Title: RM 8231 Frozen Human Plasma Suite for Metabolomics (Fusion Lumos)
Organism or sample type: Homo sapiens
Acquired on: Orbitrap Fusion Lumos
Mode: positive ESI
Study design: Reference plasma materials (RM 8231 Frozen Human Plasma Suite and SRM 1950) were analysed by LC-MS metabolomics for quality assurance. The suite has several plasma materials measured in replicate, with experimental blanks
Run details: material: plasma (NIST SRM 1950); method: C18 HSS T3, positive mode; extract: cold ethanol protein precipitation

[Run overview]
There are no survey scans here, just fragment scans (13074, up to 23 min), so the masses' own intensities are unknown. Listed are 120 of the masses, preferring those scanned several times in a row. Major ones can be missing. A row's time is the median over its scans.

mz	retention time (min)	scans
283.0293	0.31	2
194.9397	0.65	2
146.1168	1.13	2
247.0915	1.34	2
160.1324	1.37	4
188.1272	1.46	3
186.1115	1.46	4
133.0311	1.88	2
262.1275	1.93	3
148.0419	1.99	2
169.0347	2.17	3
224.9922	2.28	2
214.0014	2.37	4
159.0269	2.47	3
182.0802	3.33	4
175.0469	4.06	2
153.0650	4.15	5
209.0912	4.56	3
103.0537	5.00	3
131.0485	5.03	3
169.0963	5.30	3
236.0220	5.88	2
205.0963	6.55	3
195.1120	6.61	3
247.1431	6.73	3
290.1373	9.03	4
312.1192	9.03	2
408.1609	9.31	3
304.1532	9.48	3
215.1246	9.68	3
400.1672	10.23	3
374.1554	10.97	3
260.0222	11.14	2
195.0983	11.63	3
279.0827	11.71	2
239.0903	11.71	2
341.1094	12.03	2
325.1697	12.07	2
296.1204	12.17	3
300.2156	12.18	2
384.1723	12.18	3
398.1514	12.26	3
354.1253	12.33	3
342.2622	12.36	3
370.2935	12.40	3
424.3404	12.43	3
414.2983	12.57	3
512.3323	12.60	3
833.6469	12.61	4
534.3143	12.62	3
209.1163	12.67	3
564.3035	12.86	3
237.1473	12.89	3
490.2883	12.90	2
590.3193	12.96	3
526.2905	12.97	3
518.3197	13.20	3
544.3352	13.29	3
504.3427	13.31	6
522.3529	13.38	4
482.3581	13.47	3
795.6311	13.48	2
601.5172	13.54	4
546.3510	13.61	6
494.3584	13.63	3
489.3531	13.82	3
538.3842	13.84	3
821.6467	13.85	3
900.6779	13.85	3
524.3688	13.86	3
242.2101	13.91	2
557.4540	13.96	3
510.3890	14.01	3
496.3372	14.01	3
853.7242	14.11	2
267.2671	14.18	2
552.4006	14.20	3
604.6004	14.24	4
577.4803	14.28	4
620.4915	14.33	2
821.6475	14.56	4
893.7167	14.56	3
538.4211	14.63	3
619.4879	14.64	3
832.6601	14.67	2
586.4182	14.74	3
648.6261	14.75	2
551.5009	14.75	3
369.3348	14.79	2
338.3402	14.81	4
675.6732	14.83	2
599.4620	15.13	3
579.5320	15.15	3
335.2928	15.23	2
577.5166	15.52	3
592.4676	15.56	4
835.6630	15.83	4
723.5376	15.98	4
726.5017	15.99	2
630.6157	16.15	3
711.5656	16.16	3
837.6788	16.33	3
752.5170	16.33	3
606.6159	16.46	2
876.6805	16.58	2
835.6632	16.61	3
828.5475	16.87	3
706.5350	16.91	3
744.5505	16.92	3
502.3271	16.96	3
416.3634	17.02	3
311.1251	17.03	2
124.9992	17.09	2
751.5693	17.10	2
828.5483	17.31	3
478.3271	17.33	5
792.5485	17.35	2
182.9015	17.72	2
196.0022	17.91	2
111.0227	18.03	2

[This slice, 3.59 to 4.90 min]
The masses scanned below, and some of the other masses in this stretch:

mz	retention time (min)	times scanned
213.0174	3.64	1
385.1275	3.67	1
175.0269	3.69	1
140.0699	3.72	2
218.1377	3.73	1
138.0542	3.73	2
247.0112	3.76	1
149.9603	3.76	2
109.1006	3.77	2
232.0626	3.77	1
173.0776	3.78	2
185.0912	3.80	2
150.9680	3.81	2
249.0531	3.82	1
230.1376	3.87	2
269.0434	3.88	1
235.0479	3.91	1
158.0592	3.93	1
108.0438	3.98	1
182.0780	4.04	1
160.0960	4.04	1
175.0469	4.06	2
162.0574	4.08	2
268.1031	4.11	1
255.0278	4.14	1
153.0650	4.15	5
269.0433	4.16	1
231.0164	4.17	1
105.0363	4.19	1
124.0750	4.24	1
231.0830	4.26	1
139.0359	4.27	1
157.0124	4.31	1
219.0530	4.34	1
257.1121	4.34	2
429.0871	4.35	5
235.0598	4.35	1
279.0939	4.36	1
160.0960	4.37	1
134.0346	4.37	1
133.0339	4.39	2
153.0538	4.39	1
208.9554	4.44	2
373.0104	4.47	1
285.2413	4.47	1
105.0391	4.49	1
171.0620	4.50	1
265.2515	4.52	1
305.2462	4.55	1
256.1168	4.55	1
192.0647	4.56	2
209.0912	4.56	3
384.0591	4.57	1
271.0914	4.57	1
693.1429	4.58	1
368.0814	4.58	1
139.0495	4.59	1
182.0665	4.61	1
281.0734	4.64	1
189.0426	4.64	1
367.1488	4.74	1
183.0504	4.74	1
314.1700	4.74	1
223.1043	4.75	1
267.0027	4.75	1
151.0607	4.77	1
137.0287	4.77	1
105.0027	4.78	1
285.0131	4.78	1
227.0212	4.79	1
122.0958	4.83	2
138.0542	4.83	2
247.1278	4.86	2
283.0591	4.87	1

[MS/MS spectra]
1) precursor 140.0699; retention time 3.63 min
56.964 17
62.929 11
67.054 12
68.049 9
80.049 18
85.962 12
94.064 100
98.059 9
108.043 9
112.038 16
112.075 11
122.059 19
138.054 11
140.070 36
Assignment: Composition C7H10NO2+; not identified further. (p = 1.00).
Peaks:
- 140.070: C7H10NO2+ (precursor)
- 122.059: C7H8NO+ (loss of H2O)
- 112.075: C6H10NO+ (loss of CO)
- 112.038: C5H6NO2+ (loss of C2H4)
- 108.043: C6H6NO+ (loss of CH4O)
- 98.059: C5H8NO+ (loss of C2H2O)
- 94.064: C6H8N+ (loss of CH2O2)
- 80.049: C5H6N+ (loss of C2H4O2)
- 68.049: C4H6N+ (loss of C3H4O2)
- 67.054: C5H7+ (loss of C2H3NO2)
Possible structures (probability):
- deferiprone, Cc1c(O)c(=O)ccn1C as [M+H]+: 7%
- 5-(hydroxymethyl)-1-methylpyrrole-2-carbaldehyde, Cn1c(C=O)ccc1CO as [M+H]+: 6%
- 1,4-dimethylpyridin-1-ium-2,3-diol, Cc1cc[n+](C)c(O)c1O as [M+H]+: 3%
- something else: 84%

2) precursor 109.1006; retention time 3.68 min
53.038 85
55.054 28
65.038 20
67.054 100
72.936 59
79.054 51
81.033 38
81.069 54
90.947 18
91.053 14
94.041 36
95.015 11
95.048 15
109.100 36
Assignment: Composition C8H13+; not identified further. Possibly formed in the source. (p = 0.99).
Peaks:
- 109.100: C8H13+ (precursor)
- 81.069: C6H9+ (loss of C2H4)
- 79.054: C6H7+ (loss of C2H6)
- 67.054: C5H7+ (loss of C3H6)
- 65.038: C5H5+ (loss of C3H8)
- 55.054: C4H7+ (loss of C4H6)
- 53.038: C4H5+ (loss of C4H8)

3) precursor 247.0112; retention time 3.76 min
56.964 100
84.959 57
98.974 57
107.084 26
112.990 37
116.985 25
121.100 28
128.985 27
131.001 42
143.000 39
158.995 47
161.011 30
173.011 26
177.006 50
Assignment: Probably not a sample metabolite as such: calcium adduct ion, CaC7H11O7+. (p = 0.58)

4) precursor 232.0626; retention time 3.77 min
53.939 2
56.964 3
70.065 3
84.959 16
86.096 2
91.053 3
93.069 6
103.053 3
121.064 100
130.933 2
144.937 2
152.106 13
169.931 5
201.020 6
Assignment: Likely N-Methyltyramine sulfate, CNCCc1ccc(OS(=O)(=O)O)cc1 (C9H13NO4S, [M+H]+). (p = 0.89). Class: Organic sulfuric acids and derivatives.
Peaks:
- 201.020: C8H9O4S+ (loss of CH5N)
- 152.106: C9H14NO+ (piece *Oc1ccc(CCNC)cc1)
- 121.064: C8H9O+
- 93.069: C7H9+
Possible structures for C9H13NO4S [M+H]+ (probability):
- N-Methyltyramine sulfate, CNCCc1ccc(OS(=O)(=O)O)cc1: 89%
- something else: 11%

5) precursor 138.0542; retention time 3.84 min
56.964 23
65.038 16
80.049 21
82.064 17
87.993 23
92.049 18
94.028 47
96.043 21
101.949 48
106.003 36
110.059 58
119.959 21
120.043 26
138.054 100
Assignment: Tentatively 1-(2-hydroxyethyl)pyrrole-2-carboxylic acid, O=C(O)c1cccn1CCO or a related isomer (C7H9NO3, [M+H-H2O]+). (p = 0.51).
Peaks:
- 138.054: C7H8NO2+ (precursor)
- 120.043: C7H6NO+ (loss of H2O)
- 110.059: C6H8NO+ (loss of CO)
- 96.043: C5H6NO+ (loss of C2H2O)
- 94.028: C5H4NO+ (loss of C2H4O)
- 92.049: C6H6N+ (loss of CH2O2)
- 82.064: C5H8N+ (loss of C2O2)
- 80.049: C5H6N+ (loss of C2H2O2)
- 65.038: C5H5+ (loss of C2H3NO2)
Possible structures (probability):
- 1-(2-hydroxyethyl)pyrrole-2-carboxylic acid, O=C(O)c1cccn1CCO as [M+H-H2O]+: 27%
- 4,5-dihydro-1H-pyrano[3,4-b]pyrrol-7-one, O=C1OCCc2cc[nH]c21 as [M+H]+: 3%
- something else: 70%

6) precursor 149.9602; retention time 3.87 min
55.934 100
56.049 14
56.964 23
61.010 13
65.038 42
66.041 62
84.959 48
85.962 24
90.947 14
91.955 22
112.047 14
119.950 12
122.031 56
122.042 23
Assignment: Probably not a sample metabolite as such: iron adduct ion, FeC2H6O4+. (p = 0.97)

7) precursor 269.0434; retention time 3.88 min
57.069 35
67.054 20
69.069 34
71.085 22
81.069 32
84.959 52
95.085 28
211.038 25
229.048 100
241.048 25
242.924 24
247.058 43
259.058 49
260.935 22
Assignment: Ion formula probably C15H9O5+.

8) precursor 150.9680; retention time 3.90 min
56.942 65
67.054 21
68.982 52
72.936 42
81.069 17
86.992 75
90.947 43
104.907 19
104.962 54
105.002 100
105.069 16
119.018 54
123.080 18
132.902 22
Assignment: Probably not a sample metabolite as such: iron adduct ion, FeC2H7O4+. (p = 0.97)

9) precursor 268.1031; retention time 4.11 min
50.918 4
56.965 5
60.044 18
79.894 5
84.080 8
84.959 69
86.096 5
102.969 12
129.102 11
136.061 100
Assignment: Ion formula probably C10H14N5O4+. (p = 0.79).
Peaks:
- 136.061: C5H6N5+
- 84.080: C5H10N+
- 60.044: C2H6NO+
Possible structures for C10H13N5O4 [M+H]+ (probability):
- 2-(hydroxymethyl)-5-(2-imino-1H-purin-9-yl)oxolane-3,4-diol, N=c1nc2c(c[nH]1)ncn2C1OC(CO)C(O)C1O: 17%
- Adenosine, Nc1ncnc2c1ncn2C1OC(CO)C(O)C1O: 5%
- 2-(6-aminopurin-9-yl)oxane-3,4,5-triol, Nc1ncnc2c1ncn2C1OCC(O)C(O)C1O: 5%
- something else: 73%

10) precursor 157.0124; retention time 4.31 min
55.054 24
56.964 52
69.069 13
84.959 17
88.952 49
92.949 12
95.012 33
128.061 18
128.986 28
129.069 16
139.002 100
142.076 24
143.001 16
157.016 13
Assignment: Likely formula C6H4O5 ([M+H]+, ion C6H5O5+). Much of the strong signal is not assigned to this ion.

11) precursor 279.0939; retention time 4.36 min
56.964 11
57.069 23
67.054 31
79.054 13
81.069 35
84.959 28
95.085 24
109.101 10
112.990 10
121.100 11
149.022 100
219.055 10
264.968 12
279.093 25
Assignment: Likely formula C11H16N2O5 ([M+Na]+, ion C11H16N2NaO5+). Another ion of the same compound would help confirm this. (p = 0.79).
Peaks:
- 279.093: C11H16N2NaO5+ (precursor)
- 149.022: C8H5O3+
- 121.100: C9H13+
- 109.101: C8H13+
- 95.085: C7H11+
- 81.069: C6H9+
- 79.054: C6H7+
- 67.054: C5H7+
- 57.069: C4H9+

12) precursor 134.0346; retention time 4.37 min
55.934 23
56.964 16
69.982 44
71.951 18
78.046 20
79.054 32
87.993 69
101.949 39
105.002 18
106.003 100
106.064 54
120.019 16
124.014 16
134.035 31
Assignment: Losses from the precursor: C2H4 to 106.003, C2H6O to 87.993. Small ions: 79.054 C6H7+.

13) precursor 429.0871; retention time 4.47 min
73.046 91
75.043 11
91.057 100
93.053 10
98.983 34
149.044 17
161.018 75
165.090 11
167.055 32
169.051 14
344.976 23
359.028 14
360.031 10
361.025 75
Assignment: Likely siloxane background ion. A better scan would help confirm this. (p = 0.93)

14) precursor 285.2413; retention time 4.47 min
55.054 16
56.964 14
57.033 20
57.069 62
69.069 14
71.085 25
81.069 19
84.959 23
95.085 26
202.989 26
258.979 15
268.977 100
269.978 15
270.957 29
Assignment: Ion formula probably C17H33O3+. This spectrum alone may not be enough to confirm it.

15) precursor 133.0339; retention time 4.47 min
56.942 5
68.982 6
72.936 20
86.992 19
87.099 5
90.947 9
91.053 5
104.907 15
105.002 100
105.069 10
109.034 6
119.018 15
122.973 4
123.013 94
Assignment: Probably not a sample metabolite as such: magnesium adduct ion, MgC3H9O4+. (p = 0.97)

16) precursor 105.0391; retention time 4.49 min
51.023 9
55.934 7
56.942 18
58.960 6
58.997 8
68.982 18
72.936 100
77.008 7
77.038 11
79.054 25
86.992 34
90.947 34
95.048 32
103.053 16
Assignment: Not annotated.

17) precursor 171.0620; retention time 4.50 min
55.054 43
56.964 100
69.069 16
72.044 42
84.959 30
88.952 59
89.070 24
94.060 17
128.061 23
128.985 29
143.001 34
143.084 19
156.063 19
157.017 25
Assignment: Ion formula probably C6H12NaO4+. Much of the strong signal is not assigned to this ion.

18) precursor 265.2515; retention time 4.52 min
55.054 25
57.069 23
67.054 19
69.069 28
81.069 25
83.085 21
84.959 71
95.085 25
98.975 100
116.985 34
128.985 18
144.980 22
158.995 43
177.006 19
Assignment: Composition C18H33O+; not identified further. Much of the strong signal is not assigned to this ion.

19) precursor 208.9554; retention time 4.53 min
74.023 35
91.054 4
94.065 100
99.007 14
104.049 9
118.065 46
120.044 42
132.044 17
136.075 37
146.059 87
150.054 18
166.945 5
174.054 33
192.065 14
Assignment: No annotation.

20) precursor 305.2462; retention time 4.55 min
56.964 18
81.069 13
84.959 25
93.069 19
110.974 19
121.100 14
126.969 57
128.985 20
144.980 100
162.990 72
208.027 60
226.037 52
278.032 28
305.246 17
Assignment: Ion formula probably C20H33O2+. Much of the strong signal is not assigned to this ion.

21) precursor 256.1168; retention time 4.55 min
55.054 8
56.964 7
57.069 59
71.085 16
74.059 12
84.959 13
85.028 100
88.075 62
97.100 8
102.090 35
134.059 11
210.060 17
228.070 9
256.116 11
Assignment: [M+H]+ of C12H17NO5; best candidate, uncertain: 2-furoylcarnitine, C[N+](C)(C)CC(CC(=O)[O-])OC(=O)c1ccco1. (p = 0.60).
Peaks:
- 256.116: C12H18NO5+ (precursor)
- 134.059: C8H8NO+
- 102.090: C5H12NO+
- 97.100: C7H13+
- 88.075: C4H10NO+
- 85.028: C4H5O2+
- 74.059: C3H8NO+
- 71.085: C5H11+
- 57.069: C4H9+
- 55.054: C4H7+
Possible structures for C12H17NO5 [M+H]+ (probability):
- 2-furoylcarnitine, C[N+](C)(C)CC(CC(=O)[O-])OC(=O)c1ccco1: 60%
- something else: 40%

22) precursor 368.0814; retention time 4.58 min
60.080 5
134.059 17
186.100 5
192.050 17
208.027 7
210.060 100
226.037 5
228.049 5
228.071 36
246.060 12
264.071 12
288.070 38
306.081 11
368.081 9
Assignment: Losses from the precursor: C6H8O6 to 192.050. Ranked ion formulas (unconfirmed): C13H22NO7S2+, score 0.90. Assuming C13H22NO7S2+: assigned ions: 306.081 C12H20NO4S2+, 288.070 C12H18NO3S2+, 264.071 C10H18NO3S2+, 246.060 C10H16NO2S2+, 228.071 C7H18NO3S2+, 226.037 C6H12NO6S+, 208.027 C6H10NO5S+, 192.050 C7H14NOS2+, 134.059 C8H8NO+, 60.080 C3H10N+.

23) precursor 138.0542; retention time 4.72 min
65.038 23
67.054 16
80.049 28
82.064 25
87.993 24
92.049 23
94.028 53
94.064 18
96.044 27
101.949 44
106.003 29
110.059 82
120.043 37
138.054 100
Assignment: Tentatively 1-(2-hydroxyethyl)pyrrole-2-carboxylic acid, O=C(O)c1cccn1CCO or a related isomer (C7H9NO3, [M+H-H2O]+). (p = 0.51).
Peaks:
- 138.054: C7H8NO2+ (precursor)
- 120.043: C7H6NO+ (loss of H2O)
- 110.059: C6H8NO+ (loss of CO)
- 96.044: C5H6NO+ (loss of C2H2O)
- 94.064: C6H8N+ (loss of CO2)
- 94.028: C5H4NO+ (loss of C2H4O)
- 92.049: C6H6N+ (loss of CH2O2)
- 82.064: C5H8N+ (loss of C2O2)
- 80.049: C5H6N+ (loss of C2H2O2)
- 67.054: C5H7+ (loss of C2HNO2)
- 65.038: C5H5+ (loss of C2H3NO2)
Possible structures (probability):
- 1-(2-hydroxyethyl)pyrrole-2-carboxylic acid, O=C(O)c1cccn1CCO as [M+H-H2O]+: 27%
- 4,5-dihydro-1H-pyrano[3,4-b]pyrrol-7-one, O=C1OCCc2cc[nH]c21 as [M+H]+: 3%
- something else: 70%

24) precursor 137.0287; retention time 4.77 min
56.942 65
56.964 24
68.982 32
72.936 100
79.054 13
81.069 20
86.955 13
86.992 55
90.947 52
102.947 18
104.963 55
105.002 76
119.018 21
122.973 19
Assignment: Losses from the precursor: H2O to 119.018, CH4O to 105.002.

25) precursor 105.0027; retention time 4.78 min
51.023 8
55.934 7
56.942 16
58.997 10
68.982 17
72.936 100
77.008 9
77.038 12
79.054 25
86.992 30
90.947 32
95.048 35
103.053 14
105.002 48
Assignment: Losses from the precursor: H2O to 86.992, 2 H2O to 68.982.

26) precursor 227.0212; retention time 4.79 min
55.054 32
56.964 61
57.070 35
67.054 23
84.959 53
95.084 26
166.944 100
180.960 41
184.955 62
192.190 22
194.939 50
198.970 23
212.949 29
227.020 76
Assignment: Small ions: 67.054 C5H7+, 57.070 C4H9+, 55.054 C4H7+.

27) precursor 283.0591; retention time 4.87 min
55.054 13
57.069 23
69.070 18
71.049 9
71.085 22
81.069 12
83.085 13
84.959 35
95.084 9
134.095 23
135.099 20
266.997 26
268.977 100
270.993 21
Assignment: Small ions: 134.095 C9H12N+, 83.085 C6H11+, 81.069 C6H9+, 71.085 C5H11+, 71.049 C4H7O+, 69.070 C5H9+, 57.069 C4H9+, 55.054 C4H7+.

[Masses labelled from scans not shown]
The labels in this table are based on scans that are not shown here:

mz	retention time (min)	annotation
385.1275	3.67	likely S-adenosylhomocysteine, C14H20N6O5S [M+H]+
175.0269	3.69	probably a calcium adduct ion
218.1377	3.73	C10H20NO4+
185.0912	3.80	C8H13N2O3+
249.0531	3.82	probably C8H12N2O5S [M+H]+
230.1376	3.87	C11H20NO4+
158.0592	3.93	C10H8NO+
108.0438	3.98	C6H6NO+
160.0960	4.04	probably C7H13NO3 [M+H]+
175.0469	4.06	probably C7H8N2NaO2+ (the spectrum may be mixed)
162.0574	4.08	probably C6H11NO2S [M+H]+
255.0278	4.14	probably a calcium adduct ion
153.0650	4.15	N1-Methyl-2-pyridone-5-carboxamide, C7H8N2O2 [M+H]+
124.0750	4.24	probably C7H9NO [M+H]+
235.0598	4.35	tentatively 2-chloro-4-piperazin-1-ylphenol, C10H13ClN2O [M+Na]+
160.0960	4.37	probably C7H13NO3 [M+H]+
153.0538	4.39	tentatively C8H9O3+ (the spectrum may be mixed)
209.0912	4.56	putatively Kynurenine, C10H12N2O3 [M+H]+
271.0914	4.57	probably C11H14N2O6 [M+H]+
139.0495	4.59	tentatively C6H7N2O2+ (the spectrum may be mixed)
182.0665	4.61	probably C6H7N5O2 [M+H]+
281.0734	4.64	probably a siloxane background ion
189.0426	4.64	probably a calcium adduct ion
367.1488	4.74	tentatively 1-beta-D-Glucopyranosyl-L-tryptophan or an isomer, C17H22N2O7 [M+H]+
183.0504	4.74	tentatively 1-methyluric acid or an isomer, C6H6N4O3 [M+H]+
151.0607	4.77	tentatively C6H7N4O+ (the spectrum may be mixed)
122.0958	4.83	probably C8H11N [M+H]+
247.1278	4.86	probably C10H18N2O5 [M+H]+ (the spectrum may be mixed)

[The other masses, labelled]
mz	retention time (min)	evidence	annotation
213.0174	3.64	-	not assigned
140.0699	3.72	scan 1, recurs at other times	C7H10NO2+ (perhaps background, or a peak's tail)
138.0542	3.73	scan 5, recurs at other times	tentatively 1-(2-hydroxyethyl)pyrrole-2-carboxylic acid or an isomer, C7H9NO3 [M+H-H2O]+ (perhaps background, or a peak's tail)
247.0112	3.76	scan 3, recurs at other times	probably a calcium adduct ion (perhaps background, or a peak's tail)
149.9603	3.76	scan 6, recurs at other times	probably an iron adduct ion (perhaps background, or a peak's tail)
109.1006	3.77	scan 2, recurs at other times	C8H13+ (perhaps background, or a peak's tail)
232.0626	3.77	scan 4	likely N-Methyltyramine sulfate, C9H13NO4S [M+H]+
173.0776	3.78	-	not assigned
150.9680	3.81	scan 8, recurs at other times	probably an iron adduct ion (perhaps background, or a peak's tail)
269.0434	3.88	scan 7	tentatively C15H9O5+
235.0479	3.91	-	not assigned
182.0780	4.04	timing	probably [M+Na]+ of the molecule that gives 160.0960 (C7H13NO3)
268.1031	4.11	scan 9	tentatively C10H14N5O4+
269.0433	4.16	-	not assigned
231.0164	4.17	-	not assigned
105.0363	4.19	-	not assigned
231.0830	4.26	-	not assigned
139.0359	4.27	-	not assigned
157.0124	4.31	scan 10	probably C6H4O5 [M+H]+ (the spectrum may be mixed)
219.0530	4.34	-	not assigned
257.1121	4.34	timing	probably [M+H]+ of the molecule that gives 279.0939 (C11H16N2O5)
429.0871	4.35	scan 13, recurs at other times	probably a siloxane background ion (perhaps background, or a peak's tail)
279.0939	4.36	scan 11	probably C11H16N2O5 [M+Na]+
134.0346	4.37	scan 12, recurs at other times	not assigned (perhaps background, or a peak's tail)
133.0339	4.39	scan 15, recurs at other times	probably a magnesium adduct ion (perhaps background, or a peak's tail)
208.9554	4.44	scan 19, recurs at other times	not assigned (perhaps background, or a peak's tail)
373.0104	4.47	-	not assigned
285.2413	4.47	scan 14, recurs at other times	tentatively C17H33O3+ (perhaps background, or a peak's tail)
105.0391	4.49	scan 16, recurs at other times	not assigned (perhaps background, or a peak's tail)
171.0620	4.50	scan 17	tentatively C6H12NaO4+ (the spectrum may be mixed)
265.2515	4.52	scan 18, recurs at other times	probably C18H33O+ (the spectrum may be mixed) (perhaps background, or a peak's tail)
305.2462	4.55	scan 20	tentatively C20H33O2+ (the spectrum may be mixed)
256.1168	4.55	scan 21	tentatively 2-furoylcarnitine, C12H17NO5 [M+H]+
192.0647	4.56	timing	probably [M+H-NH3]+ of the molecule that gives 209.0912 (putatively Kynurenine)
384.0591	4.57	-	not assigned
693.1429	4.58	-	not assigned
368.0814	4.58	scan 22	not assigned
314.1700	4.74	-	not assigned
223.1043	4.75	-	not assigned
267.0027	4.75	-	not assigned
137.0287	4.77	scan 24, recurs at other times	not assigned (perhaps background, or a peak's tail)
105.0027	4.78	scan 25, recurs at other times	not assigned (perhaps background, or a peak's tail)
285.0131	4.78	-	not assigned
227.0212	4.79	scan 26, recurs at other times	not assigned (perhaps background, or a peak's tail)
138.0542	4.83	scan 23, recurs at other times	tentatively 1-(2-hydroxyethyl)pyrrole-2-carboxylic acid or an isomer, C7H9NO3 [M+H-H2O]+ (perhaps background, or a peak's tail)
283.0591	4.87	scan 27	not assigned

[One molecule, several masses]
- At 4.04 min, 2 masses probably come from one molecule, C7H13NO3: 160.0960 [M+H]+ and 182.0780 [M+Na]+.
- At 4.36 min, 2 masses probably come from one molecule, C11H16N2O5: 279.0939 [M+Na]+ and 257.1121 [M+H]+.
- At 4.56 min, 2 masses probably come from one molecule, putatively Kynurenine (C10H12N2O3): 209.0912 [M+H]+ and 192.0647 [M+H-NH3]+.